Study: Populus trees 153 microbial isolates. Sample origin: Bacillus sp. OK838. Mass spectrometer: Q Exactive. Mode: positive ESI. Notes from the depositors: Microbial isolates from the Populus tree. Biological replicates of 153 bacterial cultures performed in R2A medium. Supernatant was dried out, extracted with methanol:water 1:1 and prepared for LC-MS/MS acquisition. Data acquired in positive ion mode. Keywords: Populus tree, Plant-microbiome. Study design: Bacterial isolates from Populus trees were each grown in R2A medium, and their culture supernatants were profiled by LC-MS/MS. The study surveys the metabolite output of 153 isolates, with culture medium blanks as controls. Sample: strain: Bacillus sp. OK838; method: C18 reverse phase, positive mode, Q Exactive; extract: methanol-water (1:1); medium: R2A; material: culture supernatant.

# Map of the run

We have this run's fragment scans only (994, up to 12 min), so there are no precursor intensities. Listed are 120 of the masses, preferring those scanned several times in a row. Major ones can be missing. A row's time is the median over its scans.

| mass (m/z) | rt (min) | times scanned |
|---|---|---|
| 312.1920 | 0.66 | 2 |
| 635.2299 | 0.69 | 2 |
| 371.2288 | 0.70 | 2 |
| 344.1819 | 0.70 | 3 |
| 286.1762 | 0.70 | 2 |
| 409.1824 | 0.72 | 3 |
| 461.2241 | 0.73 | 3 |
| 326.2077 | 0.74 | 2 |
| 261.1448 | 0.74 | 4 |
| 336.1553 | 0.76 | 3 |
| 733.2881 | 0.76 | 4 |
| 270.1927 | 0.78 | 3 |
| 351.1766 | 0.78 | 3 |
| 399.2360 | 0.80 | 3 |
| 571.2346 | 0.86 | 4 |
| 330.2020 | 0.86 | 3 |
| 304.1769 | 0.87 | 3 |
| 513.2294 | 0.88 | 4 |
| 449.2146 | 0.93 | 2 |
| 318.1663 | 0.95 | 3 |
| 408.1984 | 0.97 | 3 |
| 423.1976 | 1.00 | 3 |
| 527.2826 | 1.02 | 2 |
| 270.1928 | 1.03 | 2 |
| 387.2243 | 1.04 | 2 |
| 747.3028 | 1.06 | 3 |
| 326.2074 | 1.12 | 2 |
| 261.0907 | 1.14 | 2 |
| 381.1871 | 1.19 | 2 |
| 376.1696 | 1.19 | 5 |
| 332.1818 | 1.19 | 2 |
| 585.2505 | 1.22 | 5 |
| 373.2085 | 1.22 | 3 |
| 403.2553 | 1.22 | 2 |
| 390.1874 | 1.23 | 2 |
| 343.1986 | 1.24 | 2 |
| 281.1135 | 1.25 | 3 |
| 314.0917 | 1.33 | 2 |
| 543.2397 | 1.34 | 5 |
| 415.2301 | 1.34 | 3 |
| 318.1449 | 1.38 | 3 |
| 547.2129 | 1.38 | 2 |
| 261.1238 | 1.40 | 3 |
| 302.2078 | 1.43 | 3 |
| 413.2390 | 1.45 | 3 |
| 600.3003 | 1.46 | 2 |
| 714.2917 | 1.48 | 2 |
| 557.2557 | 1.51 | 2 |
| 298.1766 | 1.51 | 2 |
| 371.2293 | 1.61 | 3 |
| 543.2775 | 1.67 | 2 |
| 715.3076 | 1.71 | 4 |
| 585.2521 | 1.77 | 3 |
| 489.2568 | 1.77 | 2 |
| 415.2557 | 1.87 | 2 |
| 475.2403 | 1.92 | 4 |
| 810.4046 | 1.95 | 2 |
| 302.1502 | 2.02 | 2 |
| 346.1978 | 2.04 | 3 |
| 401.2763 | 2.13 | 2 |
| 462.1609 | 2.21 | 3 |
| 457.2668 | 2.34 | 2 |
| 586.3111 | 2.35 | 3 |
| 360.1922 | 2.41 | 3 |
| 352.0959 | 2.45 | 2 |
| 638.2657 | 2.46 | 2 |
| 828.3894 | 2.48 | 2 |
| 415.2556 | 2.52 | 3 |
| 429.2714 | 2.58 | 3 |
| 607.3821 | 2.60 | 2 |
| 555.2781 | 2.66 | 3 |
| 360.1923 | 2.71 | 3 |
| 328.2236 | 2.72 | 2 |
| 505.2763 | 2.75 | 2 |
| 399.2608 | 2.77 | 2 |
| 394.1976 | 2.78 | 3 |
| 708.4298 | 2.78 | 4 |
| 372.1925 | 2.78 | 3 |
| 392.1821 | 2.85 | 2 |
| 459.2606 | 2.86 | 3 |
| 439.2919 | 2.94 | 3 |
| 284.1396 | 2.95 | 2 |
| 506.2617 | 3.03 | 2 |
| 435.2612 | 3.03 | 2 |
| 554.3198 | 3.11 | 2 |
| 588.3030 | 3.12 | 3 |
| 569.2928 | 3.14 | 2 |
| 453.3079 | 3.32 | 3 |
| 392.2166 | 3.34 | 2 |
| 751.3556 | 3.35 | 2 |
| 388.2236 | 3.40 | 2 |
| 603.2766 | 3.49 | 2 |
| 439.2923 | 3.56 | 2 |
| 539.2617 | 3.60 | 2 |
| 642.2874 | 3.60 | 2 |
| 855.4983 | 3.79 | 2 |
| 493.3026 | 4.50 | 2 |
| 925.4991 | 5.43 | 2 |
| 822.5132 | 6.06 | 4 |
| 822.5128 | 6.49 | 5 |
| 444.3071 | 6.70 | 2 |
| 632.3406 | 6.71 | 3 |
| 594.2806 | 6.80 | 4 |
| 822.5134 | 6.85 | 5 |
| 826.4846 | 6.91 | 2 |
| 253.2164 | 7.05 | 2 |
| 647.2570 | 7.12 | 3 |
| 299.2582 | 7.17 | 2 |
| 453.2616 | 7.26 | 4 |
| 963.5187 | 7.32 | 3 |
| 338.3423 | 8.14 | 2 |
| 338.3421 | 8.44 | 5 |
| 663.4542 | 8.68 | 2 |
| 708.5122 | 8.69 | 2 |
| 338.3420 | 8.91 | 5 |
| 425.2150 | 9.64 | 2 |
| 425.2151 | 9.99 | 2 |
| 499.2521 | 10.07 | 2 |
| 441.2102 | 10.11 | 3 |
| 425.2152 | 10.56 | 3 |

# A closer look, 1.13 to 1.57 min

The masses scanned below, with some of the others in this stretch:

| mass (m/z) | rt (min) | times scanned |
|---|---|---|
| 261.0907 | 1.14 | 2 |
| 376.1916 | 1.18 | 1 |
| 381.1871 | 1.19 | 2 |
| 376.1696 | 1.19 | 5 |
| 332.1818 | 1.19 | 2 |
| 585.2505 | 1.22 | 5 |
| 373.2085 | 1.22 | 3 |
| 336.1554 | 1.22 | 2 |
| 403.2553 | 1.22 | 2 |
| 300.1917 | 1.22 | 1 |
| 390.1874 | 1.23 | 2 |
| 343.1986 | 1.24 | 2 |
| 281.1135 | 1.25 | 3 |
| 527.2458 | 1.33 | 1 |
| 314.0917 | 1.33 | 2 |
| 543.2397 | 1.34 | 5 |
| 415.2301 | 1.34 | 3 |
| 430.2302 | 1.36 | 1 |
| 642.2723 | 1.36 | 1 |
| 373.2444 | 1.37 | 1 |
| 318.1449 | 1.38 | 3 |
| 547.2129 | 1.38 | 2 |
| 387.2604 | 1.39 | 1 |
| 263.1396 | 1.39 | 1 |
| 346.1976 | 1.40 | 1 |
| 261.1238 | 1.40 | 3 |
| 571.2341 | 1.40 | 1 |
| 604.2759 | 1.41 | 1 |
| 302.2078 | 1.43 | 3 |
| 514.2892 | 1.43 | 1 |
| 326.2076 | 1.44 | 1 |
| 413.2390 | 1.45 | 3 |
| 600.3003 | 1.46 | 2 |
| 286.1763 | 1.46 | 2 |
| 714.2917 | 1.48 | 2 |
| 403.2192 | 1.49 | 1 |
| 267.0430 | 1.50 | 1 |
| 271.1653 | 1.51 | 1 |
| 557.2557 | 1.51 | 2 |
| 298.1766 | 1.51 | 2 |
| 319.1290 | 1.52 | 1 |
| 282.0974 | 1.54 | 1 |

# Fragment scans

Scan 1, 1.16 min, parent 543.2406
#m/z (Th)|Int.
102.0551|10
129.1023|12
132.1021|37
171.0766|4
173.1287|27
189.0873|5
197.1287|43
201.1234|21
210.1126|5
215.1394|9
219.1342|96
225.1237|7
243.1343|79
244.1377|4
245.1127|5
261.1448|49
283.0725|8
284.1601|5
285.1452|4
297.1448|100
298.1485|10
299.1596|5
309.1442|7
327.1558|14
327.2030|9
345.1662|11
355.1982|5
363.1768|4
Tentative composition C21H39N2O14+.
Peak assignments: m/z 102.0551 C4H8NO2+ | m/z 132.1021 C6H14NO2+ | m/z 171.0766 C7H11N2O3+ | m/z 173.1287 C8H17N2O2+ | m/z 189.0873 C7H13N2O4+ | m/z 197.1287 C10H17N2O2+ | m/z 201.1234 C9H17N2O3+ | m/z 210.1126 C11H16NO3+ | m/z 215.1394 C10H19N2O3+ | m/z 219.1342 C9H19N2O4+ | m/z 225.1237 C11H17N2O3+ | m/z 243.1343 C11H19N2O4+ | m/z 245.1127 C10H17N2O5+ | m/z 261.1448 C11H21N2O5+ | m/z 283.0725 C15H11N2O4+ | m/z 285.1452 C13H21N2O5+ | m/z 297.1448 C14H21N2O5+ | m/z 299.1596 C14H23N2O5+ | m/z 327.2030 C14H31O8+ | m/z 345.1662 C15H25N2O7+ | m/z 363.1768 C15H27N2O8+

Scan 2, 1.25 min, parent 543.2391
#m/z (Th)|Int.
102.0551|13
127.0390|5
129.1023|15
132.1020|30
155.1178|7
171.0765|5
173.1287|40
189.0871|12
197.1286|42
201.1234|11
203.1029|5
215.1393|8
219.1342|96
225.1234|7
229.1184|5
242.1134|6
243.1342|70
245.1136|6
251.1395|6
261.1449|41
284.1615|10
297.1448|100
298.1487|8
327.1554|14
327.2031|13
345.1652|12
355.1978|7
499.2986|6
Tentative composition C21H39N2O14+.
Peak assignments: m/z 102.0551 C4H8NO2+ | m/z 127.0390 C6H7O3+ | m/z 132.1020 C6H14NO2+ | m/z 155.1178 C8H15N2O+ | m/z 171.0765 C7H11N2O3+ | m/z 173.1287 C8H17N2O2+ | m/z 189.0871 C7H13N2O4+ | m/z 197.1286 C10H17N2O2+ | m/z 201.1234 C9H17N2O3+ | m/z 203.1029 C8H15N2O4+ | m/z 215.1393 C10H19N2O3+ | m/z 219.1342 C9H19N2O4+ | m/z 225.1234 C11H17N2O3+ | m/z 229.1184 C10H17N2O4+ | m/z 243.1342 C11H19N2O4+ | m/z 245.1136 C10H17N2O5+ | m/z 251.1395 C13H19N2O3+ | m/z 261.1449 C11H21N2O5+ | m/z 297.1448 C14H21N2O5+ | m/z 327.2031 C17H29NO5+• | m/z 345.1652 C15H25N2O7+ | m/z 355.1978 C15H31O9+

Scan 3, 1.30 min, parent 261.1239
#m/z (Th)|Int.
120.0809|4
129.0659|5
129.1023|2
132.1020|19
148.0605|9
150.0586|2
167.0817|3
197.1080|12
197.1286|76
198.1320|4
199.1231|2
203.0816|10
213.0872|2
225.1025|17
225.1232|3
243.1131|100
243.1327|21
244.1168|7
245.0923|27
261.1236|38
Ion formula C14H17N2O3+; adduct and structure open. This scan alone may not settle the call.
Peak assignments: m/z 129.0659 C5H9N2O2+ | m/z 197.1080 C13H13N2+ | m/z 203.0816 C11H11N2O2+ | m/z 225.1025 C14H13N2O+ | m/z 243.1131 C14H15N2O2+ | m/z 245.0923 C13H13N2O3+ | m/z 261.1236 C14H17N2O3+ (precursor)

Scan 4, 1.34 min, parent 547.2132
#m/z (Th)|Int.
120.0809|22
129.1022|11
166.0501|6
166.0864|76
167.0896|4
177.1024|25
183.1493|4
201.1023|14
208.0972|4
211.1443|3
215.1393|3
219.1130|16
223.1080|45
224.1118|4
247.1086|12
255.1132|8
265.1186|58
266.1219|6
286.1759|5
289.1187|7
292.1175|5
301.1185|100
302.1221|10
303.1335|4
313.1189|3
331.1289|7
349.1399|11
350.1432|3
Mass differences fit C12H20O10 to 223.1080.

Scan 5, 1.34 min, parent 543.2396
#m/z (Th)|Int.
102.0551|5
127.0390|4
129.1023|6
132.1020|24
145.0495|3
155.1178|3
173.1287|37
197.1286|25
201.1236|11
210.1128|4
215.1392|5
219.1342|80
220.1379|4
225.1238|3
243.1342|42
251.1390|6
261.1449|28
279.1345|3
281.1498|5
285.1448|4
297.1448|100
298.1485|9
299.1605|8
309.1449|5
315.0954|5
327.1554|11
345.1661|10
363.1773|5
Tentative composition C21H39N2O14+.
Peak assignments: m/z 102.0551 C4H8NO2+ | m/z 127.0390 C6H7O3+ | m/z 132.1020 C6H14NO2+ | m/z 173.1287 C8H17N2O2+ | m/z 197.1286 C10H17N2O2+ | m/z 201.1236 C9H17N2O3+ | m/z 215.1392 C10H19N2O3+ | m/z 219.1342 C9H19N2O4+ | m/z 243.1342 C11H19N2O4+ | m/z 251.1390 C13H19N2O3+ | m/z 261.1449 C11H21N2O5+ | m/z 281.1498 C14H21N2O4+ | m/z 285.1448 C13H21N2O5+ | m/z 297.1448 C14H21N2O5+ | m/z 299.1605 C14H23N2O5+ | m/z 345.1661 C15H25N2O7+ | m/z 363.1773 C15H27N2O8+

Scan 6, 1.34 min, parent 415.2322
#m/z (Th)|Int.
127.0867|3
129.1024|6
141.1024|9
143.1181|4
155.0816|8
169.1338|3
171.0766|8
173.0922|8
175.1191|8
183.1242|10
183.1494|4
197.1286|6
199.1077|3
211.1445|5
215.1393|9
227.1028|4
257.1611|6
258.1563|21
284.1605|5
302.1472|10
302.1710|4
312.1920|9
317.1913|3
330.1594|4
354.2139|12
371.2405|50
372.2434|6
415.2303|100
By mass alone: 173.0922 C7H13N2O3+, 171.0766 C7H11N2O3+, 169.1338 C9H17N2O+, 155.0816 C7H11N2O2+, 143.1181 C7H15N2O+, 141.1024 C7H13N2O+, 127.0867 C6H11N2O+.

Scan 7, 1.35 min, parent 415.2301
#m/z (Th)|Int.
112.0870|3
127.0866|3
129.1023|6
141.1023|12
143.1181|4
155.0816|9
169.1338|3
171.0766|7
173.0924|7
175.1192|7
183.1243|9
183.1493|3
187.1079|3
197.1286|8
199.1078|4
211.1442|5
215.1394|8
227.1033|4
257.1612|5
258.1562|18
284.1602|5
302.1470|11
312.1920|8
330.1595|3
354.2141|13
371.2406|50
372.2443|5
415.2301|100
Mass differences fit CO2 to 371.2406. Candidate ion formulas, none certain: C17H31N6O6+, score 0.64. The first would be C17H30N6O6 as [M+H]+. Assuming C17H31N6O6+: peaks explained: 371.2406 C16H31N6O4+, 354.2141 C16H28N5O4+, 312.1920 C15H26N3O4+, 302.1470 C11H20N5O5+, 284.1602 C13H22N3O4+, 258.1562 C10H20N5O3+, 257.1612 C11H21N4O3+, 215.1394 C10H19N2O3+, 211.1442 C11H19N2O2+, 199.1078 C9H15N2O3+, 197.1286 C10H17N2O2+, 187.1079 C8H15N2O3+, 183.1493 C10H19N2O+, 183.1243 C8H15N4O+, 175.1192 C6H15N4O2+, 173.0924 C7H13N2O3+, 171.0766 C7H11N2O3+, 169.1338 C9H17N2O+, 155.0816 C7H11N2O2+, 143.1181 C7H15N2O+, 141.1023 C7H13N2O+, 127.0866 C6H11N2O+, 112.0870 C5H10N3+.

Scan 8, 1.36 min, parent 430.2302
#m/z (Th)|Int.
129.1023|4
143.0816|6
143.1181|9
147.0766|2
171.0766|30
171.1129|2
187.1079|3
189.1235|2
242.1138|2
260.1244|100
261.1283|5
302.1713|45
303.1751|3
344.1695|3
Likely formula C18H31N5O7 ([M+H]+, ion C18H32N5O7+). Class: Carboxylic acids and derivatives.
Peak assignments: m/z 143.0816 C6H11N2O2+ | m/z 143.1181 C7H15N2O+ | m/z 171.0766 C7H11N2O3+ | m/z 260.1244 C10H18N3O5+ | m/z 302.1713 C13H24N3O5+

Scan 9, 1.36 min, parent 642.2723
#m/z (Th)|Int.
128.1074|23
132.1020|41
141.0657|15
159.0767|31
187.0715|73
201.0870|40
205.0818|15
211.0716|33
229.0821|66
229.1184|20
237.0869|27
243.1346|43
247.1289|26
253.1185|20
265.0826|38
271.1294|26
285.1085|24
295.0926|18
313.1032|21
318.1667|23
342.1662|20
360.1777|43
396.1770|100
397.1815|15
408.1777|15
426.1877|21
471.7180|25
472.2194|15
Mass differences fit C12H20O10 to 318.1667. By mass alone: 159.0767 C6H11N2O3+, 141.0657 C6H9N2O2+, 132.1020 C6H14NO2+, 128.1074 C7H14NO+.

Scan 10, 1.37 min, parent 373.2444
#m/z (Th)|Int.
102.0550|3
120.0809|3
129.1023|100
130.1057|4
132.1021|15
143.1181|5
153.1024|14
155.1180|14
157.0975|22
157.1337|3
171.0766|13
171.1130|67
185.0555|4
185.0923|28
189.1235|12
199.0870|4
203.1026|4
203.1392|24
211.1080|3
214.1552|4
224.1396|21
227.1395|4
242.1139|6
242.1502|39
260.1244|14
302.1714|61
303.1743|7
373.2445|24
Likely formula C17H32N4O5 ([M+H]+, ion C17H33N4O5+).
Peak assignments: m/z 132.1021 C6H14NO2+ | m/z 143.1181 C7H15N2O+ | m/z 153.1024 C8H13N2O+ | m/z 155.1180 C8H15N2O+ | m/z 157.0975 C7H13N2O2+ | m/z 171.0766 C7H11N2O3+ | m/z 171.1130 C8H15N2O2+ | m/z 185.0923 C8H13N2O3+ | m/z 189.1235 C8H17N2O3+ | m/z 199.0870 C12H11N2O+ | m/z 203.1026 C8H15N2O4+ | m/z 203.1392 C9H19N2O3+ | m/z 214.1552 C10H20N3O2+ | m/z 224.1396 C11H18N3O2+ | m/z 242.1139 C10H16N3O4+ | m/z 242.1502 C11H20N3O3+ | m/z 260.1244 C10H18N3O5+ | m/z 302.1714 C13H24N3O5+ | m/z 373.2445 C17H33N4O5+ (precursor)

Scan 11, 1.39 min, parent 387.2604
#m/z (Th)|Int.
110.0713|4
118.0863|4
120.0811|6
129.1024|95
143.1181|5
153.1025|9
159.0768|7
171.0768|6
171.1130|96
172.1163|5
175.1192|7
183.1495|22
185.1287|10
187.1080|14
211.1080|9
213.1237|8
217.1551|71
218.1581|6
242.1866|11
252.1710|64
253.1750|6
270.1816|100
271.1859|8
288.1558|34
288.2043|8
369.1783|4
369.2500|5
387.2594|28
Likely formula C18H34N4O5 ([M+H]+, ion C18H35N4O5+). Class: Polypeptides.
Peak assignments: m/z 110.0713 C5H8N3+ | m/z 118.0863 C5H12NO2+ | m/z 143.1181 C7H15N2O+ | m/z 153.1025 C8H13N2O+ | m/z 159.0768 C6H11N2O3+ | m/z 171.0768 C7H11N2O3+ | m/z 171.1130 C8H15N2O2+ | m/z 175.1192 C6H15N4O2+ | m/z 183.1495 C10H19N2O+ | m/z 185.1287 C9H17N2O2+ | m/z 187.1080 C8H15N2O3+ | m/z 211.1080 C10H15N2O3+ | m/z 213.1237 C10H17N2O3+ | m/z 217.1551 C10H21N2O3+ | m/z 242.1866 C12H24N3O2+ | m/z 252.1710 C13H22N3O2+ | m/z 270.1816 C13H24N3O3+ | m/z 288.1558 C12H22N3O5+ | m/z 369.2500 C18H33N4O4+ | m/z 387.2594 C18H35N4O5+ (precursor)
Candidates for C18H34N4O5 [M+H]+, with the chance of each: CC(=O)NC(CCCCN)C(=O)NC(C(=O)NC(C(=O)O)C(C)C)C(C)C (in silico) (0.19) | none of these (0.81)

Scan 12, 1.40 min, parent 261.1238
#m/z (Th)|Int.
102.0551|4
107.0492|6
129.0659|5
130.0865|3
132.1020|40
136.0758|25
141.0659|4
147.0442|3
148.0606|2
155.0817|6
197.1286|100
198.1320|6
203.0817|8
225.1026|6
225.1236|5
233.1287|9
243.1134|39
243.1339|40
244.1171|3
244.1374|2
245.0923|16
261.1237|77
Ion formula C14H17N2O3+; adduct and structure open.

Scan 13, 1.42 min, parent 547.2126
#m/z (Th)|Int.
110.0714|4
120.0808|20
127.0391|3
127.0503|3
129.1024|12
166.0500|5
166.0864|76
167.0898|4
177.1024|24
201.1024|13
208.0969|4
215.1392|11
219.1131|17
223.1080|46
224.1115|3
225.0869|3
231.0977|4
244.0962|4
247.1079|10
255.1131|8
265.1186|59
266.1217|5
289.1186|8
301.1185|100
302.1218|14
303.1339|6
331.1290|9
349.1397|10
Mass differences fit C12H20O10 to 223.1080.

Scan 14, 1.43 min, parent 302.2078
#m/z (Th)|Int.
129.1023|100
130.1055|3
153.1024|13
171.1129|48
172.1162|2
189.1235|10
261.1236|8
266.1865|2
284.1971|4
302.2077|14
Likely formula C14H27N3O4 ([M+H]+, ion C14H28N3O4+). Class: Carboxylic acids and derivatives.
Peak assignments: m/z 153.1024 C8H13N2O+ | m/z 171.1129 C8H15N2O2+ | m/z 189.1235 C8H17N2O3+ | m/z 302.2077 C14H28N3O4+ (precursor)
Candidates for C14H27N3O4 [M+H]+, with the chance of each: CC(=O)NC(CCCCN)C(=O)NC(CC(C)C)C(=O)O (in silico) (0.08) | CCC(C)C(NC(=O)C(CCCCN)NC(C)=O)C(=O)O (in silico) (0.03) | none of these (0.89)

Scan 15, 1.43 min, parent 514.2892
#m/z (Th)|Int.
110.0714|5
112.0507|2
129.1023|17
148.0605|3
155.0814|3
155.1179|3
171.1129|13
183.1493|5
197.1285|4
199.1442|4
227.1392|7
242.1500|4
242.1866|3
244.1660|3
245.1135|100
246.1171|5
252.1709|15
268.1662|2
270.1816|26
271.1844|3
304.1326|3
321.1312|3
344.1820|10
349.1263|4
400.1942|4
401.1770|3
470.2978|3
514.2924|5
Likely formula C23H39N5O8 ([M+H]+, ion C23H40N5O8+).
Peak assignments: m/z 110.0714 C5H8N3+ | m/z 171.1129 C8H15N2O2+ | m/z 183.1493 C10H19N2O+ | m/z 199.1442 C10H19N2O2+ | m/z 227.1392 C11H19N2O3+ | m/z 245.1135 C10H17N2O5+ | m/z 252.1709 C13H22N3O2+ | m/z 270.1816 C13H24N3O3+ | m/z 344.1820 C15H26N3O6+ | m/z 514.2924 C23H40N5O8+ (precursor)

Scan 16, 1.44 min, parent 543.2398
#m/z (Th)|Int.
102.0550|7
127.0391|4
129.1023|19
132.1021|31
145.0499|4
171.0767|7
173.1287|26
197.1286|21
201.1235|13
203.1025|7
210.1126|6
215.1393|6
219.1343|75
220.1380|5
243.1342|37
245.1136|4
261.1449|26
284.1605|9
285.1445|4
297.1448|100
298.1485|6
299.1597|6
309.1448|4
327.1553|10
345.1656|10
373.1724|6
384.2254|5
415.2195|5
Tentative composition C21H39N2O14+.
Peak assignments: m/z 102.0550 C4H8NO2+ | m/z 132.1021 C6H14NO2+ | m/z 171.0767 C7H11N2O3+ | m/z 173.1287 C8H17N2O2+ | m/z 197.1286 C10H17N2O2+ | m/z 201.1235 C9H17N2O3+ | m/z 203.1025 C8H15N2O4+ | m/z 210.1126 C11H16NO3+ | m/z 215.1393 C10H19N2O3+ | m/z 219.1343 C9H19N2O4+ | m/z 243.1342 C11H19N2O4+ | m/z 245.1136 C10H17N2O5+ | m/z 261.1449 C11H21N2O5+ | m/z 285.1445 C13H21N2O5+ | m/z 297.1448 C14H21N2O5+ | m/z 299.1597 C14H23N2O5+ | m/z 345.1656 C15H25N2O7+ | m/z 373.1724 C14H29O11+ | m/z 415.2195 C17H35O11+

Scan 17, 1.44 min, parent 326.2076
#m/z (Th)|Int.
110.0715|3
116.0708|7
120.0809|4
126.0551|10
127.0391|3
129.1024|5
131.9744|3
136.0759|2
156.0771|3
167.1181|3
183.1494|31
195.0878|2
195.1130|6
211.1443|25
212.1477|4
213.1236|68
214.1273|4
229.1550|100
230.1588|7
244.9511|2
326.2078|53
Likely formula C16H27N3O4 ([M+H]+, ion C16H28N3O4+). Class: Polypeptides.
Peak assignments: m/z 116.0708 C5H10NO2+ | m/z 126.0551 C6H8NO2+ | m/z 183.1494 C10H19N2O+ | m/z 195.1130 C10H15N2O2+ | m/z 211.1443 C11H19N2O2+ | m/z 213.1236 C10H17N2O3+ | m/z 229.1550 C11H21N2O3+ | m/z 326.2078 C16H28N3O4+ (precursor)
Candidates for C16H27N3O4 [M+H]+, with the chance of each: Pro-Ile-Pro, CCC(C)C(NC(=O)C1CCCN1)C(=O)N1CCCC1C(=O)O (0.20) | Pro-Pro-Ile, CCC(C)C(NC(=O)C1CCCN1C(=O)C1CCCN1)C(=O)O (0.11) | Pro-Leu-Pro, CC(C)CC(NC(=O)C1CCCN1)C(=O)N1CCCC1C(=O)O (0.08) | Pro-Pro-Leu, CC(C)CC(NC(=O)C1CCCN1C(=O)C1CCCN1)C(=O)O (0.05) | none of these (0.56)

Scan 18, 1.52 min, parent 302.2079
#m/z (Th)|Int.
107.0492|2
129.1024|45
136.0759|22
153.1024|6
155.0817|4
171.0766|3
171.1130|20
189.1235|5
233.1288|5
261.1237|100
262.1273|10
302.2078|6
Tentative composition C14H28N3O4+. The call may need more than this one scan. Some main peaks are unassigned, so the spectrum may be mixed.

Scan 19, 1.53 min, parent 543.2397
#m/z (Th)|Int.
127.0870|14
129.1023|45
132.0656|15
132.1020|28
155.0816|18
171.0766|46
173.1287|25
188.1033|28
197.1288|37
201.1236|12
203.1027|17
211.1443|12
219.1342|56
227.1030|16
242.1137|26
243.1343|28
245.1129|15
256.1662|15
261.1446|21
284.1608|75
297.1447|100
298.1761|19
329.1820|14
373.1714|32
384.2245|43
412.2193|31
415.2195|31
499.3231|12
Tentative composition C21H39N2O14+. This scan alone may not settle the call.
Peak assignments: m/z 127.0870 C6H11N2O+ | m/z 132.0656 C5H10NO3+ | m/z 132.1020 C6H14NO2+ | m/z 155.0816 C7H11N2O2+ | m/z 171.0766 C7H11N2O3+ | m/z 173.1287 C8H17N2O2+ | m/z 197.1288 C10H17N2O2+ | m/z 201.1236 C9H17N2O3+ | m/z 203.1027 C8H15N2O4+ | m/z 211.1443 C11H19N2O2+ | m/z 219.1342 C9H19N2O4+ | m/z 227.1030 C10H15N2O4+ | m/z 243.1343 C11H19N2O4+ | m/z 245.1129 C10H17N2O5+ | m/z 261.1446 C11H21N2O5+ | m/z 297.1447 C14H21N2O5+ | m/z 329.1820 C13H29O9+ | m/z 373.1714 C14H29O11+ | m/z 384.2245 C16H34NO9+ | m/z 412.2193 C17H34NO10+ | m/z 415.2195 C17H35O11+

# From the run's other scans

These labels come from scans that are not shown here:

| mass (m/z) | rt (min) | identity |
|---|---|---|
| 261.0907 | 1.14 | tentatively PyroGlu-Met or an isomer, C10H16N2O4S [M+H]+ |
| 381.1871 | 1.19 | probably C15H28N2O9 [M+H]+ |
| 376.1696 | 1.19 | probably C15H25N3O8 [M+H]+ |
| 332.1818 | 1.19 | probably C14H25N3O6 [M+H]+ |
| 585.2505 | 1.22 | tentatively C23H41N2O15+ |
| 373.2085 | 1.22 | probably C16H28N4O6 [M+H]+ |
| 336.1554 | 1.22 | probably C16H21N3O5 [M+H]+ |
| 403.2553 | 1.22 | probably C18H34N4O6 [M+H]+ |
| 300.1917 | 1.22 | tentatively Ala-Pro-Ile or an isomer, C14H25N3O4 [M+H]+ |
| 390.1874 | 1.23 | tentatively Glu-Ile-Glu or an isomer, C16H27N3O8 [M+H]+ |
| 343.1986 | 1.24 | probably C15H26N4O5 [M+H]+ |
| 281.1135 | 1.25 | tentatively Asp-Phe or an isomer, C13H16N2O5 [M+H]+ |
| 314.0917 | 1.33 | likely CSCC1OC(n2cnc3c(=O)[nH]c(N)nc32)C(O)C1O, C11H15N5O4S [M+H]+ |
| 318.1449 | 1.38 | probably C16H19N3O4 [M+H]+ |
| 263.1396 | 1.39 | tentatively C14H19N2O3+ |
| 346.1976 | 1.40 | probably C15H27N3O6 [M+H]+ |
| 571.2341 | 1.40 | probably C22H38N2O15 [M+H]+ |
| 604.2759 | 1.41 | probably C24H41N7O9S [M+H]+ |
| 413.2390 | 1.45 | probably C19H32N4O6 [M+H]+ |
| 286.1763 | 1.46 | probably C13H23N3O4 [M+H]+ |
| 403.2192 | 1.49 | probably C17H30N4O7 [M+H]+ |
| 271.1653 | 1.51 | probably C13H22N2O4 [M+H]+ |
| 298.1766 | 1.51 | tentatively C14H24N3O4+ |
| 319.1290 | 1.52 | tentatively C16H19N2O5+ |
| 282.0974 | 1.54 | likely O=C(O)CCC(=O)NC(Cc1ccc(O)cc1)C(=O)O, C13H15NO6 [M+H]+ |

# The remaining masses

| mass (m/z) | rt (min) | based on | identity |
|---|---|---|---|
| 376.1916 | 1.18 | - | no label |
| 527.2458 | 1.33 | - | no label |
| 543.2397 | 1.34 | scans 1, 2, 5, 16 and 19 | tentatively C21H39N2O14+ |
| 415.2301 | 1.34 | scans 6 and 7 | no label |
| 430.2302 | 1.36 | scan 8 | probably C18H31N5O7 [M+H]+ |
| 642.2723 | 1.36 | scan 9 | no label |
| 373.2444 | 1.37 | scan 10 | probably C17H32N4O5 [M+H]+ |
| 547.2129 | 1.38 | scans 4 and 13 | no label |
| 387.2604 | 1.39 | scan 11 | probably C18H34N4O5 [M+H]+ |
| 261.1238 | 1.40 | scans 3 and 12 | probably C14H17N2O3+ |
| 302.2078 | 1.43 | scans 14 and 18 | probably C14H27N3O4 [M+H]+ |
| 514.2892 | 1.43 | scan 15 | probably C23H39N5O8 [M+H]+ |
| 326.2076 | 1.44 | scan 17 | probably C16H27N3O4 [M+H]+ |
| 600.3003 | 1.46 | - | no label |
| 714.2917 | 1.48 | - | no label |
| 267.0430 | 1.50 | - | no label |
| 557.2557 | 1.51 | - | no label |